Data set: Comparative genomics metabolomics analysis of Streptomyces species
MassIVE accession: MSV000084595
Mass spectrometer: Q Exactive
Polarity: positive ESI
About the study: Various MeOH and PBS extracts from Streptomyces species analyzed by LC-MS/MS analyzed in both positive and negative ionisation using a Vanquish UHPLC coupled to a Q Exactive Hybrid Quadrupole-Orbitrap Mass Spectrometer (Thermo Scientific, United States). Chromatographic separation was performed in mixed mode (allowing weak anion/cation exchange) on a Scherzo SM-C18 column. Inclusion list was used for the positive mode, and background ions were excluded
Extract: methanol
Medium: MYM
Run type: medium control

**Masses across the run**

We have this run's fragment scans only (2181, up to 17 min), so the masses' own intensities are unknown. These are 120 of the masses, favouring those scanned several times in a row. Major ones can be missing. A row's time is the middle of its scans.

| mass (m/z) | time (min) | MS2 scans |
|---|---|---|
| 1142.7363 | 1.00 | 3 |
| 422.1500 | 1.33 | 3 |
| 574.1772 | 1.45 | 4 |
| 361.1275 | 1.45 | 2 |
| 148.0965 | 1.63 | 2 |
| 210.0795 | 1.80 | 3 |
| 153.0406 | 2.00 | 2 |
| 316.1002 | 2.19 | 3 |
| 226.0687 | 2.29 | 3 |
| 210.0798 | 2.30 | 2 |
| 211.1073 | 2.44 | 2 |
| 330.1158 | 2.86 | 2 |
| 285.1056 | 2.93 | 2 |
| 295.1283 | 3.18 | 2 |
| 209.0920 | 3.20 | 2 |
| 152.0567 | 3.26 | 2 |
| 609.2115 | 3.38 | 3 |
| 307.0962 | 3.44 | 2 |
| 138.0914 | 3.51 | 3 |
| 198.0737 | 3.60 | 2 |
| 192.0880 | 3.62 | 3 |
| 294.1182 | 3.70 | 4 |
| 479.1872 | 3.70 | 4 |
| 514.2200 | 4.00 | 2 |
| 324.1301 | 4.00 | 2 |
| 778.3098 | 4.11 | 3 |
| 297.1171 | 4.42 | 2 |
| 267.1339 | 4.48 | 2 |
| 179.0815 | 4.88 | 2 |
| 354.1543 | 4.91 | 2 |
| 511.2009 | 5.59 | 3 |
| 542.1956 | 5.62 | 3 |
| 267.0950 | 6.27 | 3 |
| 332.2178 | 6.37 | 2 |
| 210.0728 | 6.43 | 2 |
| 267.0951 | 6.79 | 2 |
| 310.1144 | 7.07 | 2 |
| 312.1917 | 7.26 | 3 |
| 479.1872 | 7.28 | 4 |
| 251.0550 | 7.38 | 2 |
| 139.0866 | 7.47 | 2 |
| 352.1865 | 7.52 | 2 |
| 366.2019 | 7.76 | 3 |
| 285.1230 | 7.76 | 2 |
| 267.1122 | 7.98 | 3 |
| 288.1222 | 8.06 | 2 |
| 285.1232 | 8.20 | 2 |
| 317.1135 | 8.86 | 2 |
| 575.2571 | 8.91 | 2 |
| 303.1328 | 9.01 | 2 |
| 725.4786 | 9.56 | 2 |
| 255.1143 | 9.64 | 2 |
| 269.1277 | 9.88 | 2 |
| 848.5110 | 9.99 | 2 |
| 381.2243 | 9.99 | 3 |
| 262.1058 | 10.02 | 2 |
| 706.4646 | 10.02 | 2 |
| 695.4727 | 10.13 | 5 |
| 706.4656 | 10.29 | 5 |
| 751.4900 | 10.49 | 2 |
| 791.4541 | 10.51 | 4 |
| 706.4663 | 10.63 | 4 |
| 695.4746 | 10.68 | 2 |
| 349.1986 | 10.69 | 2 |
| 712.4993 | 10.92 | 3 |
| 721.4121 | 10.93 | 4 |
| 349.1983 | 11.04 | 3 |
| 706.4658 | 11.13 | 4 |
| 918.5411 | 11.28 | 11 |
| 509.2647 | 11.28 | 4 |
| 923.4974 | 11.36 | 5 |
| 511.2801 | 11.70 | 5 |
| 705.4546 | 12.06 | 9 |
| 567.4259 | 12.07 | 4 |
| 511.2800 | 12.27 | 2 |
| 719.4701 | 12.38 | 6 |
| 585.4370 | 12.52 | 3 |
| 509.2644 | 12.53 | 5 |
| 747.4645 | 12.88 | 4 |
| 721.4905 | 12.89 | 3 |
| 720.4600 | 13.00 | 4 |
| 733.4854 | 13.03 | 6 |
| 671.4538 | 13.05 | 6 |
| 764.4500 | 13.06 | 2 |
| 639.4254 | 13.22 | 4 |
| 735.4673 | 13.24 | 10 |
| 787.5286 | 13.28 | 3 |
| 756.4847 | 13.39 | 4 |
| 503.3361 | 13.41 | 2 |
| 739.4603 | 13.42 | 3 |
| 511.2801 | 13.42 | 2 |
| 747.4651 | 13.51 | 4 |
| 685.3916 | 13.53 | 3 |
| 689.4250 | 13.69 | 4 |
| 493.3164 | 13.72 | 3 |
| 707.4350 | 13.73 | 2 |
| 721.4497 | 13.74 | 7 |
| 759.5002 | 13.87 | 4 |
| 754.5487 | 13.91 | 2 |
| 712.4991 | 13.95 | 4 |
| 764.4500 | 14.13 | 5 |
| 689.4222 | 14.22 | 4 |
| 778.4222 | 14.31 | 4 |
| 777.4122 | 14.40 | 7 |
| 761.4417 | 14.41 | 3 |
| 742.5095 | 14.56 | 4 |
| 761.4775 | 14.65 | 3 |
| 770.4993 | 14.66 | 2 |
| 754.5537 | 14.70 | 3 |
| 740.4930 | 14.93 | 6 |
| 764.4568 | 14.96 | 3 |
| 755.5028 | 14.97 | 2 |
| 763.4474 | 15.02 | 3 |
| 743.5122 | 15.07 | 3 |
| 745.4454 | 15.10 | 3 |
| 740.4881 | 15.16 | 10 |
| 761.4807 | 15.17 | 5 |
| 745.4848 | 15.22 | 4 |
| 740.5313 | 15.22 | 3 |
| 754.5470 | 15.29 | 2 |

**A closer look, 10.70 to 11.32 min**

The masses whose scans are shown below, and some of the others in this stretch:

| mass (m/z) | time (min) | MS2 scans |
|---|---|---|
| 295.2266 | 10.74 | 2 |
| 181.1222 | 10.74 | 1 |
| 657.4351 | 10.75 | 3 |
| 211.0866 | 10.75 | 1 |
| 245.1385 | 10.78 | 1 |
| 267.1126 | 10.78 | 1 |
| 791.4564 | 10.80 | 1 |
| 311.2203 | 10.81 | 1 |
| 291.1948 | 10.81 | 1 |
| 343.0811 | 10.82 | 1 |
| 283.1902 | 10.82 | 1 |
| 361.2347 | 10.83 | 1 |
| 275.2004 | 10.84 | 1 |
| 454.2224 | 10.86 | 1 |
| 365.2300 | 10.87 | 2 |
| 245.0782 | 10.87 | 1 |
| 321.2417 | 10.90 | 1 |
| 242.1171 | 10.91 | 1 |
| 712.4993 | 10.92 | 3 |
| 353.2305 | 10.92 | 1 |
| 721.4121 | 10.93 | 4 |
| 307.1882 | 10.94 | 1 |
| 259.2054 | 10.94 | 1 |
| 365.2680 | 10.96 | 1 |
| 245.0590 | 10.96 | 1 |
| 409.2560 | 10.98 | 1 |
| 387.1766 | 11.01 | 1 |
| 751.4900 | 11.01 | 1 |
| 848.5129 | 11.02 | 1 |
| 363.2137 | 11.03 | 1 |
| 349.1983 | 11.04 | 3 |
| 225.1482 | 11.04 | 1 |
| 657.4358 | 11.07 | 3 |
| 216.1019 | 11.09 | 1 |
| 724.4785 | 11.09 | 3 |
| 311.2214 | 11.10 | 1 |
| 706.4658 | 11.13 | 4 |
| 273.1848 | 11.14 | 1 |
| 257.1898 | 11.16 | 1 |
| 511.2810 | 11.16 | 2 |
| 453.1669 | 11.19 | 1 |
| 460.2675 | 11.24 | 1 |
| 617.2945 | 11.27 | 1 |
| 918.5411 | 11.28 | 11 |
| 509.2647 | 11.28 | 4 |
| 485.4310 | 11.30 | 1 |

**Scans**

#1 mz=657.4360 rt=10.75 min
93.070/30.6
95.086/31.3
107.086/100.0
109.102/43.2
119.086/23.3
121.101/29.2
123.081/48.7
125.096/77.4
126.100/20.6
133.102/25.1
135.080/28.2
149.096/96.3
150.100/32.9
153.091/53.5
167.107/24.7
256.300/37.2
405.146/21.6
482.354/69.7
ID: Fragments with one fitting formula: 149.096 C10H13O+, 125.096 C8H13O+, 123.081 C8H11O+, 109.102 C8H13+, 107.086 C8H11+. Formula candidates: C31H67N2O8P2+, score 0.09. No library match.

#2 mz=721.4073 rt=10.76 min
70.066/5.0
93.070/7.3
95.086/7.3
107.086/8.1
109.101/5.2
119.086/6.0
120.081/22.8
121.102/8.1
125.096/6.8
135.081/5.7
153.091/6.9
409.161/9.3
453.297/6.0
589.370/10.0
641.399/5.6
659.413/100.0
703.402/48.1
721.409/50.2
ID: Fragments with one fitting formula: 121.102 C9H13+, 120.081 C8H10N+, 107.086 C8H11+, 95.086 C7H11+, 93.070 C7H9+. No formula scored well. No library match.

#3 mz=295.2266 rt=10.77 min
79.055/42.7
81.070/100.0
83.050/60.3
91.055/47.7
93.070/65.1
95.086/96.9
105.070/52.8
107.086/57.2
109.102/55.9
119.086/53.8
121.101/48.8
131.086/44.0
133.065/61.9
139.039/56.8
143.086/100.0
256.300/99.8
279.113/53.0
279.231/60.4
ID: Assigned product ions: 143.086 C11H11+, 133.065 C9H9O+, 95.086 C7H11+, 93.070 C7H9+, 83.050 C5H7O+, 81.070 C6H9+. C18H31O3+; most likely C18H30O3 as [M+H]+. No structure assigned.

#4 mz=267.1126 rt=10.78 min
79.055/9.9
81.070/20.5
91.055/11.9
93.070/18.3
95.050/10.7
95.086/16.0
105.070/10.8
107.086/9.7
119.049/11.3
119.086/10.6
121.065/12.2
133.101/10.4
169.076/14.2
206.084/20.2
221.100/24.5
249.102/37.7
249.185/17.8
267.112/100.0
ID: Precursor loses H2O to 249.102. C16H15N2O2+; most likely C16H14N2O2 as [M+H]+. No structure assigned. A better scan would help confirm this.
Ranked candidates for C16H14N2O2 [M+H]+: CC(=O)CCC(=O)c1nccc2c1[nH]c1ccccc12 (in silico): 0.10; something else: 0.90

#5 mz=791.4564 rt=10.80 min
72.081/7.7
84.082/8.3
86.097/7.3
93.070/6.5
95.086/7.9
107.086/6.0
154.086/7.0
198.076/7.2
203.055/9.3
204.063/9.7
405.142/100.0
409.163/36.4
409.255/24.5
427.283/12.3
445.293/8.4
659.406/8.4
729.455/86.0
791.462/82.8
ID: Fragments with one fitting formula: 154.086 C8H12NO2+, 95.086 C7H11+, 93.070 C7H9+, 86.097 C5H12N+, 72.081 C4H10N+. No formula scored well. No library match.

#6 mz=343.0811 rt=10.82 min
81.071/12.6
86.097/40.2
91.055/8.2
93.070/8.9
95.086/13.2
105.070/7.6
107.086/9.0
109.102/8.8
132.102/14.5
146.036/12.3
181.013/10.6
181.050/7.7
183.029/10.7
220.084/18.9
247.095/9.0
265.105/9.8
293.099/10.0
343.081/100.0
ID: Fragments with one fitting formula: 132.102 C6H14NO2+, 107.086 C8H11+, 95.086 C7H11+, 86.097 C5H12N+, 81.071 C6H9+. No formula scored well. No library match.

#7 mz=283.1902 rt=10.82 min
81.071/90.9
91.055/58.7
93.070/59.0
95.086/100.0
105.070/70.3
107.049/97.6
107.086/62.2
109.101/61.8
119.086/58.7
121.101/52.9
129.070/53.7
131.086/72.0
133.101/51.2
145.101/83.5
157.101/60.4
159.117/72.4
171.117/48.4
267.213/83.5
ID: Assigned ions: 107.049 C7H7O+, 95.086 C7H11+. C16H27O4+; most likely C16H26O4 as [M+H]+. No structure assigned.

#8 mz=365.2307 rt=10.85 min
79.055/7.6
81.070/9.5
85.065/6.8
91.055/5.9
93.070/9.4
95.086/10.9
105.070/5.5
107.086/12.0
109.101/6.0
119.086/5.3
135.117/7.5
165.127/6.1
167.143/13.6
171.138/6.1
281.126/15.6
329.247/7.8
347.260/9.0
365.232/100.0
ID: Fragments with one fitting formula: 167.143 C11H19O+, 107.086 C8H11+, 95.086 C7H11+, 93.070 C7H9+, 81.070 C6H9+. No formula scored well. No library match.

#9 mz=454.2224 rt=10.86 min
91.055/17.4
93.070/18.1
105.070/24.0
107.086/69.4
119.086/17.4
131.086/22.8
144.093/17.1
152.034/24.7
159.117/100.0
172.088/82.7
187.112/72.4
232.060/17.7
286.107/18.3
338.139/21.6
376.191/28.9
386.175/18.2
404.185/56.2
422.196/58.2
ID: Fragments: 422.196 C25H28NO5+, 404.185 C25H26NO4+, 376.191 C24H26NO3+, 187.112 C13H15O+, 159.117 C12H15+, 107.086 C8H11+. Ion formula C26H32NO6+; adduct and structure open.

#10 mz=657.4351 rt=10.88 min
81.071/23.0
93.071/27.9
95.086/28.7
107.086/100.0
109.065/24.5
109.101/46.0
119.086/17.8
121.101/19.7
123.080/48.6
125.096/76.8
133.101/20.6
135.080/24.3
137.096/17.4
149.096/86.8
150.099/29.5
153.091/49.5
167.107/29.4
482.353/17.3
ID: Fragment formulas: 153.091 C9H13O2+, 149.096 C10H13O+, 125.096 C8H13O+, 123.080 C8H11O+, 109.101 C8H13+, 107.086 C8H11+. Tentatively C=CC=CCCC1OC2CCC3(C)OC4C(O)CC5(C)OC(CCC=C(C)C(C)=CC=O)C(C)CC5OC4CC3OC2CCC1(C)O or a related isomer (C39H60O8, [M+H]+).
Ranked candidates for C39H60O8 [M+H]+: C=CC=CCCC1OC2CCC3(C)OC4C(O)CC5(C)OC(CCC=C(C)C(C)=CC=O)C(C)CC5OC4CC3OC2CCC1(C)O: 0.17; C=CC=CCCC1CC(C)(O)CC2OC3CC4OC5CC(C)C(CCC=C(C)C(C)=CC=O)OC5(C)CC(O)C4OC3(C)CCC2O1: 0.10; something else: 0.73

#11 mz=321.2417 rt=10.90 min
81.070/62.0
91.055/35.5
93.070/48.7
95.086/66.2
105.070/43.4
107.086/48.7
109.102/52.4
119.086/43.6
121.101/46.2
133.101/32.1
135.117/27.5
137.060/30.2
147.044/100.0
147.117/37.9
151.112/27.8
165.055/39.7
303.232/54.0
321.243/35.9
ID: Fragment formulas: 303.232 C20H31O2+, 147.044 C9H7O2+, 109.102 C8H13+, 107.086 C8H11+, 95.086 C7H11+, 81.070 C6H9+. C20H33O3+; most likely C20H32O3 as [M+H]+. No structure assigned.
Ranked candidates for C20H32O3 [M+H]+: CC1(C(=O)O)CCCC2(C)C3CCC4CC3(CCC12)CC4CO: 0.16; CC1(O)CC23CCC4C(C)(C(=O)O)CCCC4(C)C2CCC1C3: 0.06; Isocupressic acid, C=C1CCC2C(C)(C(=O)O)CCCC2(C)C1CCC(C)=CCO: 0.05; 6-Oxocativic acid, CC1=CC(=O)C2C(C)(C)CCCC2(C)C1CCC(C)CC(=O)O: 0.04; something else: 0.69

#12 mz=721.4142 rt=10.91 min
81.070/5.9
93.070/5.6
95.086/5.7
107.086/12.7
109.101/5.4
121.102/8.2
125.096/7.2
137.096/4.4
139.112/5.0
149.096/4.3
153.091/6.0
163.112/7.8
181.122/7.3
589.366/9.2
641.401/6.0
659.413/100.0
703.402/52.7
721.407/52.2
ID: Fragments with one fitting formula: 163.112 C11H15O+, 153.091 C9H13O2+, 125.096 C8H13O+, 121.102 C9H13+, 107.086 C8H11+. No formula scored well. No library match.

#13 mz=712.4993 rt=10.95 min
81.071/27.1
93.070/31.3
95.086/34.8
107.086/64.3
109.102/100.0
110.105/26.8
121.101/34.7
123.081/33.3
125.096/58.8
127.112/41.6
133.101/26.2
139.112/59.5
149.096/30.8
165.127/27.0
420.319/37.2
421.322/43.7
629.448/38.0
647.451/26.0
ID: Fragment formulas: 139.112 C9H15O+, 125.096 C8H13O+, 109.102 C8H13+, 107.086 C8H11+. C39H70NO10+; most likely C39H66O10 as [M+NH4]+. No structure assigned.
Ranked candidates for C39H66O10 [M+NH4]+: COC1CC(CC2CCC(C)C(C(C)C(=O)O)O2)OC2(OC(C)(C3CCC(C)(C4OC(C5OC(O)C(C)CC5C)CC4C)O3)CC2C)C1C: 0.08; CC1CC(C)C(C)(O)OC1C1CC(C)C(C2(C)CCC(C3(C)CC(C)C4(OC(CC5CCC(C)C(C(C)C(=O)O)O5)CC(O)C4C)O3)O2)O1 (in silico): 0.06; CC1CC(C)C(O)(CO)OC1C1CC(C)C(C2(C)CCC(C3(C)CC(C)C4(OC(CC5CCC(C)C(C(C)C(=O)O)O5)CCC4C)O3)O2)O1: 0.04; something else: 0.82

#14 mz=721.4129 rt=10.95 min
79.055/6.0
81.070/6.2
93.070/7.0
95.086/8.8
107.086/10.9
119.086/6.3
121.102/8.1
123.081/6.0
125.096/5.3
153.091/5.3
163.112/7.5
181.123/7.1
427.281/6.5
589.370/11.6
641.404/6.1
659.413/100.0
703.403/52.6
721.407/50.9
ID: Precursor loses H2O to 703.403. Formula candidates: C44H54FN4O4+, score 0.77. If right, neutral C44H53FN4O4, [M+H]+. Assuming C44H54FN4O4+: fragments: 703.403 C44H52FN4O3+, 659.413 C43H52FN4O+, 95.086 C7H11+. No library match.

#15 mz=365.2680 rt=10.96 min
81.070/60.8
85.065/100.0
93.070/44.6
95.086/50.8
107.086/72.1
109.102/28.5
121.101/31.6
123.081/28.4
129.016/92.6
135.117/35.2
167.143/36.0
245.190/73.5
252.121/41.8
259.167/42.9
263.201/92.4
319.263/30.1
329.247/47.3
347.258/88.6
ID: Precursor loses H2O to 347.258, 2 H2O to 329.247, CH2O2 to 319.263. Fragments with one fitting formula: 107.086 C8H11+, 95.086 C7H11+, 93.070 C7H9+, 85.065 C5H9O+, 81.070 C6H9+. No formula scored well. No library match.

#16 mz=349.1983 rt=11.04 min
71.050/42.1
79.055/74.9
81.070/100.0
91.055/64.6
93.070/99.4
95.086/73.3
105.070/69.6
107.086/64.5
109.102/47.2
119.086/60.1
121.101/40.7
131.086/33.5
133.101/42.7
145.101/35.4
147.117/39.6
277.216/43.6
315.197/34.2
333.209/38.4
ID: Fragments with one fitting formula: 105.070 C8H9+, 95.086 C7H11+, 93.070 C7H9+, 81.070 C6H9+, 79.055 C6H7+. No formula scored well. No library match.

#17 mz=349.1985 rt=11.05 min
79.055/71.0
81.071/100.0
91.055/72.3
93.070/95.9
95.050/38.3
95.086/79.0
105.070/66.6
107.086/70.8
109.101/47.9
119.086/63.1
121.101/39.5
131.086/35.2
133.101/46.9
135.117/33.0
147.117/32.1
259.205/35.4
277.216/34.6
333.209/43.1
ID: Ion formula probably C18H30NaO5+. The call may need more than this one scan.

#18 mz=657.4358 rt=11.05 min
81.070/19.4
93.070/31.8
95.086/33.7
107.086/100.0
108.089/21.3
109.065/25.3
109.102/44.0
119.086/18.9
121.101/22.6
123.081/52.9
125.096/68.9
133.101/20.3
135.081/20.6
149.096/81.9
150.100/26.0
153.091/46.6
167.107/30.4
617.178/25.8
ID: Assigned product ions: 149.096 C10H13O+, 107.086 C8H11+. Tentatively C=CC=CCCC1OC2CCC3(C)OC4C(O)CC5(C)OC(CCC=C(C)C(C)=CC=O)C(C)CC5OC4CC3OC2CCC1(C)O or a related isomer (C39H60O8, [M+H]+).
Ranked candidates for C39H60O8 [M+H]+: C=CC=CCCC1OC2CCC3(C)OC4C(O)CC5(C)OC(CCC=C(C)C(C)=CC=O)C(C)CC5OC4CC3OC2CCC1(C)O: 0.17; C=CC=CCCC1CC(C)(O)CC2OC3CC4OC5CC(C)C(CCC=C(C)C(C)=CC=O)OC5(C)CC(O)C4OC3(C)CCC2O1: 0.10; something else: 0.73

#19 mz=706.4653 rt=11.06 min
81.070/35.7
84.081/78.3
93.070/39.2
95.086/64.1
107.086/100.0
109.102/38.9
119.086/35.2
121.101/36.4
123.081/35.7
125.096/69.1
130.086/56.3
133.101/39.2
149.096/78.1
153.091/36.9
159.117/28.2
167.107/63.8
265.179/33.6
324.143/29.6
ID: Formula candidates: C36H69NO10P+, score 0.68. Assuming C36H69NO10P+: peaks explained: 149.096 C10H13O+, 125.096 C8H13O+, 107.086 C8H11+, 84.081 C5H10N+. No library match.

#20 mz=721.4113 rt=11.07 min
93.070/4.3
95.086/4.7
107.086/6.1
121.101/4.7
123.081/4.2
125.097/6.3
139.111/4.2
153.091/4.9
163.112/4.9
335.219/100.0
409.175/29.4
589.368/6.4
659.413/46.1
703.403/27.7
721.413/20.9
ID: Precursor loses H2O to 703.403. Fragments with one fitting formula: 125.097 C8H13O+, 107.086 C8H11+. No formula scored well. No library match.

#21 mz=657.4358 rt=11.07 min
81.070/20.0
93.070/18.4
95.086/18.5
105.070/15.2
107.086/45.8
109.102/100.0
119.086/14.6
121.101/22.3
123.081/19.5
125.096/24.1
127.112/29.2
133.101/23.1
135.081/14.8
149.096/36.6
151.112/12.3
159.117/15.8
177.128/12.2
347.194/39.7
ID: Peaks explained: 149.096 C10H13O+, 133.101 C10H13+, 127.112 C8H15O+, 125.096 C8H13O+, 109.102 C8H13+, 107.086 C8H11+. C39H61O8+; most likely C39H60O8 as [M+H]+. No structure assigned.
Ranked candidates for C39H60O8 [M+H]+: C=CC=CCCC1OC2CCC3(C)OC4C(O)CC5(C)OC(CCC=C(C)C(C)=CC=O)C(C)CC5OC4CC3OC2CCC1(C)O: 0.16; C=CC=CCCC1CC(C)(O)CC2OC3CC4OC5CC(C)C(CCC=C(C)C(C)=CC=O)OC5(C)CC(O)C4OC3(C)CCC2O1: 0.10; something else: 0.74

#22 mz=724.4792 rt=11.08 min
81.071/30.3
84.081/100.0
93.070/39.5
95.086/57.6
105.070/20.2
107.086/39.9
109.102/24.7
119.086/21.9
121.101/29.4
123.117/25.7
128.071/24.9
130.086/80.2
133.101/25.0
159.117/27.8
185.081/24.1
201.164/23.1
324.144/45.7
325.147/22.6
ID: Fragments with one fitting formula: 130.086 C6H12NO2+, 107.086 C8H11+, 95.086 C7H11+, 93.070 C7H9+, 84.081 C5H10N+. Formula candidates: C43H66NO8+, score 0.34. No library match.

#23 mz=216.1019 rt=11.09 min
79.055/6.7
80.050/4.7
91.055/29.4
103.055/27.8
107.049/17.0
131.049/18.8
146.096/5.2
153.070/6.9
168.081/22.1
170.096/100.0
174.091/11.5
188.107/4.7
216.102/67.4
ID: Fragment formulas: 170.096 C12H12N+, 168.081 C12H10N+, 131.049 C9H7O+, 107.049 C7H7O+, 103.055 C8H7+, 91.055 C7H7+. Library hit: 3-phenyl-2-pyrrolylpropanoic acid; C13H13NO2; [M+H]+; O=C(O)C(Cc1ccccc1)n1cccc1.

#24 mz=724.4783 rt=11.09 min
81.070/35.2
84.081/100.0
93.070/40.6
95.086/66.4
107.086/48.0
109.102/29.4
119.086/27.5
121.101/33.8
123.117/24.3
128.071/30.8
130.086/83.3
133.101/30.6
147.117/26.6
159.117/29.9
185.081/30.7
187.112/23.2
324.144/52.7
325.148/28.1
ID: Formula candidates: C43H66NO8+, score 0.73. If right, neutral C43H65NO8, [M+H]+. Assuming C43H66NO8+: assigned product ions: 130.086 C6H12NO2+, 84.081 C5H10N+. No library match.

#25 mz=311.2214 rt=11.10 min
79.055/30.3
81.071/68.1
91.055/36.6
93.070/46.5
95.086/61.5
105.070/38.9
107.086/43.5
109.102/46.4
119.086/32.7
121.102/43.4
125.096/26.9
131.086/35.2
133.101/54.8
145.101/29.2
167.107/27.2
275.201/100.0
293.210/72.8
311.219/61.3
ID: Precursor loses 2 H2O to 275.201. Fragments with one fitting formula: 133.101 C10H13+, 109.102 C8H13+, 95.086 C7H11+, 93.070 C7H9+, 81.071 C6H9+. No formula scored well. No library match.

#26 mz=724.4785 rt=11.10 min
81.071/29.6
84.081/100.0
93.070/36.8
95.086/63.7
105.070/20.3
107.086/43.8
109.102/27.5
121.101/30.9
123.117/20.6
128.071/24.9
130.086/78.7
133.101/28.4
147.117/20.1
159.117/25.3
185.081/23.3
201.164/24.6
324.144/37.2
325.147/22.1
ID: Formula candidates: C43H66NO8+, score 0.69. If right, neutral C43H65NO8, [M+H]+. Assuming C43H66NO8+: assigned ions: 130.086 C6H12NO2+, 95.086 C7H11+, 84.081 C5H10N+. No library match.

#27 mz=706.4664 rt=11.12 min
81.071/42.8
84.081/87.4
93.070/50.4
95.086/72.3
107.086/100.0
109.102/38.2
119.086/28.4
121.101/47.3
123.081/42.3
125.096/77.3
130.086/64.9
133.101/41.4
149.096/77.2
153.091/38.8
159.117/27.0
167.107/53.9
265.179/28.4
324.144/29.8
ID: Fragments with one fitting formula: 149.096 C10H13O+, 125.096 C8H13O+, 107.086 C8H11+, 95.086 C7H11+, 84.081 C5H10N+. Formula candidates: C36H69NO10P+, score 0.38; C43H64NO7+, score 0.16. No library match.

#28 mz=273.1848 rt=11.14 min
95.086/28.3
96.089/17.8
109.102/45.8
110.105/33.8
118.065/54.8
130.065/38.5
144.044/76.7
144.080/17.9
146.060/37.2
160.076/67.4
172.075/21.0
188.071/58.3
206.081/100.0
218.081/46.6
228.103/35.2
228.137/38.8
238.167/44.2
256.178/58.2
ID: Ion formula C18H25O2+; adduct and structure open. A better scan would help confirm this. Much of the strong signal is not assigned to this ion.

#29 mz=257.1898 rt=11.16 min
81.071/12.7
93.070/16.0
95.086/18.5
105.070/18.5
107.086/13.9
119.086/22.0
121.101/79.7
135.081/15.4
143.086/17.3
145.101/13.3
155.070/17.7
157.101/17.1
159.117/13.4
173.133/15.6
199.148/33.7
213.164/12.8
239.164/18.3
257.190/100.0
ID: Assigned ions: 199.148 C15H19+, 121.101 C9H13+, 119.086 C9H11+, 105.070 C8H9+. Ion formula C18H25O+; adduct and structure open.

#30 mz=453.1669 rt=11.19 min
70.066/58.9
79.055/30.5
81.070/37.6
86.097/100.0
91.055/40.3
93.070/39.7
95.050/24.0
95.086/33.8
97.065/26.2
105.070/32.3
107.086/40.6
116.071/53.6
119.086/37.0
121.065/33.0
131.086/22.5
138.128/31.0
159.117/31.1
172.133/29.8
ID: Fragments with one fitting formula: 116.071 C5H10NO2+, 107.086 C8H11+, 93.070 C7H9+, 91.055 C7H7+, 86.097 C5H12N+. No formula scored well. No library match.

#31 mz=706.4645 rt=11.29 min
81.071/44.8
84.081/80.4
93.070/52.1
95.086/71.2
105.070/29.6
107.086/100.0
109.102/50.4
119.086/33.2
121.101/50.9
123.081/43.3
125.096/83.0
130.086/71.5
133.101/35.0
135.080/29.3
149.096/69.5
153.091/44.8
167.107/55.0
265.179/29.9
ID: Formula candidates: C36H69NO10P+, score 0.59; C38H64N3O9+, score 0.08. Assuming C36H69NO10P+: assigned ions: 130.086 C6H12NO2+, 125.096 C8H13O+, 107.086 C8H11+, 84.081 C5H10N+. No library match.

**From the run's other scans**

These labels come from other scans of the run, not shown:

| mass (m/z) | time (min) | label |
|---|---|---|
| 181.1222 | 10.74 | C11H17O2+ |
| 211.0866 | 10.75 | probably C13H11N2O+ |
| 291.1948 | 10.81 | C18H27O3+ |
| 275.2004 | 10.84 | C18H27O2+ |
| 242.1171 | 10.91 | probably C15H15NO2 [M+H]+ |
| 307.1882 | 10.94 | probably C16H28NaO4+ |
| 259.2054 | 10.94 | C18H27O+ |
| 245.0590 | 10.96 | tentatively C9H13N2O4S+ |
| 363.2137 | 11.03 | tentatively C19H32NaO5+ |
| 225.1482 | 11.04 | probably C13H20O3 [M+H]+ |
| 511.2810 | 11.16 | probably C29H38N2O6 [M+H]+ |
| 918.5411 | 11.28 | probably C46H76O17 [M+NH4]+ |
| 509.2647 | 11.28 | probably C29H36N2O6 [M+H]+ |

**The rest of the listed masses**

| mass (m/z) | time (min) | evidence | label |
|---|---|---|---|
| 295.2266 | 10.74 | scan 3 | probably C18H30O3 [M+H]+ |
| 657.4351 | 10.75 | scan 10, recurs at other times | tentatively C=CC=CCCC1OC2CCC3(C)OC4C(O)CC5(C)OC(CCC=C(C)C(C)=CC=O)C(C)CC5OC4CC3OC2CCC1(C)O or an isomer, C39H60O8 [M+H]+ (perhaps background, or a peak's tail) |
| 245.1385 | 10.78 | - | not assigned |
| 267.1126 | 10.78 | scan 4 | probably C16H14N2O2 [M+H]+ |
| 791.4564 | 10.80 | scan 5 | not assigned |
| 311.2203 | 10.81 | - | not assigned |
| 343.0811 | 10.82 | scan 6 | not assigned |
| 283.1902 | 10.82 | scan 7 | probably C16H26O4 [M+H]+ |
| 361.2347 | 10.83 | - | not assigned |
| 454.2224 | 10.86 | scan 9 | C26H32NO6+ |
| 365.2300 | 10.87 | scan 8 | not assigned |
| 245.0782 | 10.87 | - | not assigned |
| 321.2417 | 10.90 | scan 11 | probably C20H32O3 [M+H]+ |
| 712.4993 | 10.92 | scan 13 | probably C39H66O10 [M+NH4]+ |
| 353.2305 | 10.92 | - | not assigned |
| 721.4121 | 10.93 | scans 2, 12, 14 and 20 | not assigned |
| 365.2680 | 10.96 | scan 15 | not assigned |
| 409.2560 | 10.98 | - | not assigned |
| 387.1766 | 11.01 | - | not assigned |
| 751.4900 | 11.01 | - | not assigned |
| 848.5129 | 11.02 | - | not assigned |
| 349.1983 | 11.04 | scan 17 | tentatively C18H30NaO5+ |
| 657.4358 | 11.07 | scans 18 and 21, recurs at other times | tentatively C=CC=CCCC1OC2CCC3(C)OC4C(O)CC5(C)OC(CCC=C(C)C(C)=CC=O)C(C)CC5OC4CC3OC2CCC1(C)O or an isomer, C39H60O8 [M+H]+ (perhaps background, or a peak's tail) |
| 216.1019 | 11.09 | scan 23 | putatively 3-phenyl-2-pyrrolylpropanoic acid, C13H13NO2 [M+H]+ |
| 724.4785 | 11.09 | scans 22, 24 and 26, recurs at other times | not assigned (perhaps background, or a peak's tail) |
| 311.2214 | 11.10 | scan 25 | not assigned |
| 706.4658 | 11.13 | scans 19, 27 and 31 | not assigned |
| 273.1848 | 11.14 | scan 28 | probably C18H25O2+ (the spectrum may be mixed) |
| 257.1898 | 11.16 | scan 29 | C18H25O+ |
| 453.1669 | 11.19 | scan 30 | not assigned |
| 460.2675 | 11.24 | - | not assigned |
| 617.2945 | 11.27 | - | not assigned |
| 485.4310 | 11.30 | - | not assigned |